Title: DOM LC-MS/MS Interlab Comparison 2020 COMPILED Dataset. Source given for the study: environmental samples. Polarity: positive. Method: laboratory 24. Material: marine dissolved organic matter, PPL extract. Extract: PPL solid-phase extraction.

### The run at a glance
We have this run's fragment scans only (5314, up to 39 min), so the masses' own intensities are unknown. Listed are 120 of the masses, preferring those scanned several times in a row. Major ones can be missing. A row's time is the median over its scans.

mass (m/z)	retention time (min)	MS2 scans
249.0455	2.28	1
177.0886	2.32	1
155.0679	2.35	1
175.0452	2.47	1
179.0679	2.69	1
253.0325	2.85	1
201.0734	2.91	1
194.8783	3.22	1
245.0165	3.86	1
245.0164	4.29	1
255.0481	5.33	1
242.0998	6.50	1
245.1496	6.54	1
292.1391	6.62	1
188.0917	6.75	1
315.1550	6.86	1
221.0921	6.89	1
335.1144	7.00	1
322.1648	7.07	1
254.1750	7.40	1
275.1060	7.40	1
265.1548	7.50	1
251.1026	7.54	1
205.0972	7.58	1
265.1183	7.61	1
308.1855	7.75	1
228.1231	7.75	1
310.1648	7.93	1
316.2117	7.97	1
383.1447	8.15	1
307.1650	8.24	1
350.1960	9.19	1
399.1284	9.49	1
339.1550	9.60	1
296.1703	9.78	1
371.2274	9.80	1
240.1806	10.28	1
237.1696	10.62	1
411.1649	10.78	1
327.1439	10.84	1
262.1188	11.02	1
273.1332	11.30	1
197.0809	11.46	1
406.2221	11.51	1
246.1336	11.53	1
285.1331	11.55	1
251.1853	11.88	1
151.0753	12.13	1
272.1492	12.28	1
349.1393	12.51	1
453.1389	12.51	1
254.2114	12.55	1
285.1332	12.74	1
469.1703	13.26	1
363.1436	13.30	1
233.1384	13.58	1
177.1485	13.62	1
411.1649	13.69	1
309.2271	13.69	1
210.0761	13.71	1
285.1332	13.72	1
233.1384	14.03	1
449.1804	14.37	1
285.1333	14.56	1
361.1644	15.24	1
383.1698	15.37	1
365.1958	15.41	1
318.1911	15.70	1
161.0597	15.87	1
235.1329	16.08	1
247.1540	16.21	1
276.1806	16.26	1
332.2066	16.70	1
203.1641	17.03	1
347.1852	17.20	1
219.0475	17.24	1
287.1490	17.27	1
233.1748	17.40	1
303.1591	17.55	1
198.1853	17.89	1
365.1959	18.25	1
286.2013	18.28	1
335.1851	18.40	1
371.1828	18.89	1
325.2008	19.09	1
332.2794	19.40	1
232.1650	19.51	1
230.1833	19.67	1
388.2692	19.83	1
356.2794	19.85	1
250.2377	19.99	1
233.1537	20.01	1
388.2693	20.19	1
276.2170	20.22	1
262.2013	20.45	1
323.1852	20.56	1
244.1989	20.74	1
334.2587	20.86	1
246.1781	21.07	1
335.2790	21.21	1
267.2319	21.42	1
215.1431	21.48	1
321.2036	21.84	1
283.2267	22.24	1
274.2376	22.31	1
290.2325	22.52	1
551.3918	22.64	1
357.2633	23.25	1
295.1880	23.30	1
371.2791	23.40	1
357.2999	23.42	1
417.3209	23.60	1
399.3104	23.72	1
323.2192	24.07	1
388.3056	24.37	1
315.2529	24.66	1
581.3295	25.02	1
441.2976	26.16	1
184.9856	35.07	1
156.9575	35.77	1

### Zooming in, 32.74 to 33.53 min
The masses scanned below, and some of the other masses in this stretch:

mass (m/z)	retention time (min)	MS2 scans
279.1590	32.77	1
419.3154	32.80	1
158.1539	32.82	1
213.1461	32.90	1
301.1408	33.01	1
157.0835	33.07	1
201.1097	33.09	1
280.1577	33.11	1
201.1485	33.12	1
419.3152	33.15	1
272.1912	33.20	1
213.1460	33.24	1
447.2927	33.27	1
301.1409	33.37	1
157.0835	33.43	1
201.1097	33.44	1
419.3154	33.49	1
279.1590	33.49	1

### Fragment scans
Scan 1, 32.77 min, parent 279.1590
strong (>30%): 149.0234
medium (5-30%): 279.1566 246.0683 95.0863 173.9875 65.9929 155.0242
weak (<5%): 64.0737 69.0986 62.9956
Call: Ion C16H23O4+, likely [M+H]+ of C16H22O4; structure open. Estimated probability 0.99.
Peak assignments:
  95.0863: C7H11+ (loss of C9H12O4)
  149.0234: C8H5O3+ (loss of C8H18O)
  279.1566: precursor
Chance of each structure for C16H22O4 [M+H]+:
  Dibutyl phthalate, CCCCOC(=O)c1ccccc1C(=O)OCCCC 0.28
  Octyl hydrogen phthalate, CCCCCCCCOC(=O)c1ccccc1C(=O)O 0.05
  Diisobutyl phthalate, CC(C)COC(=O)c1ccccc1C(=O)OCC(C)C 0.04
  not listed 0.63

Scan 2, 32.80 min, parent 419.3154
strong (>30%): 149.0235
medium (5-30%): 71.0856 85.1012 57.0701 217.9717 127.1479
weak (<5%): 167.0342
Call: The ion is best explained as C26H43O4+.
Peak assignments:
  57.0701: C4H9+
  71.0856: C5H11+
  85.1012: C6H13+
  127.1479: C9H19+
  149.0235: C8H5O3+
  167.0342: C8H7O4+

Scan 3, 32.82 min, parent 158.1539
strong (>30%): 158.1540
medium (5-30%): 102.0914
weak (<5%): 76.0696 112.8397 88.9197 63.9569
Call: Ion C9H20NO+, likely [M+H]+ of C9H19NO; structure open.

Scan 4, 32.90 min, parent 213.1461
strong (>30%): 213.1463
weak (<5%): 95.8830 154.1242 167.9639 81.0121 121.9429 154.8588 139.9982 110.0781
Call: Composition C10H22NaO3+; not identified further. This ion alone may not settle the call.

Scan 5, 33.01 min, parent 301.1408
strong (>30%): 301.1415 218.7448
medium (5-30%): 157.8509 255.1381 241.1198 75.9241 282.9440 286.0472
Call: Composition C16H22NaO4+; not identified further. This ion alone may not settle the call.

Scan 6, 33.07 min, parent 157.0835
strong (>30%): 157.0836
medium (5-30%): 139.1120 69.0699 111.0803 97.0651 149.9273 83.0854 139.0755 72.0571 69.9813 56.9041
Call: Ion formula probably C6H14NaO3+. The call may need more than this one scan.

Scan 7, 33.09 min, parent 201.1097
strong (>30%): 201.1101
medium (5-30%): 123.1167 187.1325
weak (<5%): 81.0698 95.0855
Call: Ion formula probably C8H18NaO4+. The call may need more than this one scan.

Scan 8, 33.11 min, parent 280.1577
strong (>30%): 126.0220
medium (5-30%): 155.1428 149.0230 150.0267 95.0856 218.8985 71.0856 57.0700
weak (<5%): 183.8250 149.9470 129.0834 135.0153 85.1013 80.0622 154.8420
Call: Ion C12H26NO4S+, likely [M+H]+ of C12H25NO4S; structure open. Estimated probability 0.95.
Peak assignments:
  57.0700: C4H9+
  71.0856: C5H11+
  85.1013: C6H13+ (loss of C6H13NO4S)
  95.0856: C7H11+
  126.0220: C2H8NO3S+ (loss of C10H18O)
  155.1428: C10H19O+ (loss of C2H7NO3S)

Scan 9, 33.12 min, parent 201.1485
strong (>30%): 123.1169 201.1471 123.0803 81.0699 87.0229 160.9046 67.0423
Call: Ion C11H21O3+, likely [M+H]+ of C11H20O3; structure open. Estimated probability 0.81.
Peak assignments:
  81.0699: C6H9+ (loss of C5H12O3)
  123.0803: C8H11O+
  123.1169: C9H15+ (loss of C2H6O3)
  201.1471: precursor

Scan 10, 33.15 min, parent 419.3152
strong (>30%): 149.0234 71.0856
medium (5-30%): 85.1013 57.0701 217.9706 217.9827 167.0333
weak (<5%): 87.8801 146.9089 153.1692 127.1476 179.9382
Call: Formula candidates: C26H43O4+ 0.62. Top candidate: [M+H]+ of C26H42O4. Assuming C26H43O4+: fragments: 167.0333 C8H7O4+, 149.0234 C8H5O3+, 85.1013 C6H13+, 71.0856 C5H11+, 57.0701 C4H9+.

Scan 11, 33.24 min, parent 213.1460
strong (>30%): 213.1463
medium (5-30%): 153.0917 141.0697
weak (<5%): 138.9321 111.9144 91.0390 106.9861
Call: Composition C10H22NaO3+; not identified further. This ion alone may not settle the call.

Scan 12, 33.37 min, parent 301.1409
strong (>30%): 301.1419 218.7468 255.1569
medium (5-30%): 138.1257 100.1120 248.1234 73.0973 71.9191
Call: Composition C16H22NaO4+; not identified further. This ion alone may not settle the call.

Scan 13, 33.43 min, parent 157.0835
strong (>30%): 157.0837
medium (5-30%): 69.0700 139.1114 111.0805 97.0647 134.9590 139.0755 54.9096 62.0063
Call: Ion formula probably C6H14NaO3+. The call may need more than this one scan.

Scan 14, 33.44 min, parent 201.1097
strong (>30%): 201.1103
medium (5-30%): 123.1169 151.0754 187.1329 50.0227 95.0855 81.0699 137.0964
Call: Ion formula probably C8H18NaO4+. The call may need more than this one scan.

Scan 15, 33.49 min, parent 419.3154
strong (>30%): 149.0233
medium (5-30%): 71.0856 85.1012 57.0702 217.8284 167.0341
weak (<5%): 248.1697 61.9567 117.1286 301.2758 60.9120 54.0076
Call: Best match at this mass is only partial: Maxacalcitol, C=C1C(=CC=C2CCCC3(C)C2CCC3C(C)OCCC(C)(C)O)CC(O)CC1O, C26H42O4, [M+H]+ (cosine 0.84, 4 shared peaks). Formula candidates: C26H43O4+ 0.83. Top candidate: [M+H]+ of C26H42O4. Assuming C26H43O4+: peaks explained: 167.0341 C8H7O4+, 149.0233 C8H5O3+, 85.1012 C6H13+, 71.0856 C5H11+, 57.0702 C4H9+.

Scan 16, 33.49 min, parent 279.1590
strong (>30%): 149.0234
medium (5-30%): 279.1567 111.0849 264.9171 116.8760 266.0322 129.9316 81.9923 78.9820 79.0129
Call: Ion C16H23O4+, likely [M+H]+ of C16H22O4; structure open. Estimated probability 0.95.
Peak assignments:
  149.0234: C8H5O3+ (loss of C8H18O)
  279.1567: precursor
Chance of each structure for C16H22O4 [M+H]+:
  Octyl hydrogen phthalate, CCCCCCCCOC(=O)c1ccccc1C(=O)O 0.14
  Diisobutyl phthalate, CC(C)COC(=O)c1ccccc1C(=O)OCC(C)C 0.06
  Dibutyl phthalate, CCCCOC(=O)c1ccccc1C(=O)OCCCC 0.05
  not listed 0.75

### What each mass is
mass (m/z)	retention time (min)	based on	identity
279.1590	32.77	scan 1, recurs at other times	probably C16H22O4 [M+H]+ (perhaps background, or a peak's tail)
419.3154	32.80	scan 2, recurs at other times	C26H43O4+ (perhaps background, or a peak's tail)
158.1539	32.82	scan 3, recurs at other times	probably C9H19NO [M+H]+ (perhaps background, or a peak's tail)
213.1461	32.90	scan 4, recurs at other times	probably C10H22NaO3+ (perhaps background, or a peak's tail)
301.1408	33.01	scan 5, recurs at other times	probably C16H22NaO4+ (perhaps background, or a peak's tail)
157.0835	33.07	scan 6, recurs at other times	tentatively C6H14NaO3+ (perhaps background, or a peak's tail)
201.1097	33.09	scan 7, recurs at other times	tentatively C8H18NaO4+ (perhaps background, or a peak's tail)
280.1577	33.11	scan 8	probably C12H25NO4S [M+H]+
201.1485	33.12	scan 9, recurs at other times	probably C11H20O3 [M+H]+ (perhaps background, or a peak's tail)
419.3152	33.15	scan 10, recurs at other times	no label (perhaps background, or a peak's tail)
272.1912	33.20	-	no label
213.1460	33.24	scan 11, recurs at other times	probably C10H22NaO3+ (perhaps background, or a peak's tail)
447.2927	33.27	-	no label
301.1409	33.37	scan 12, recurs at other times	probably C16H22NaO4+ (perhaps background, or a peak's tail)
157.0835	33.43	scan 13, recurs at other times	tentatively C6H14NaO3+ (perhaps background, or a peak's tail)
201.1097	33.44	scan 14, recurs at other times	tentatively C8H18NaO4+ (perhaps background, or a peak's tail)
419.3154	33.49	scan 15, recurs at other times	no label (perhaps background, or a peak's tail)
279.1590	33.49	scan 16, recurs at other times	probably C16H22O4 [M+H]+ (perhaps background, or a peak's tail)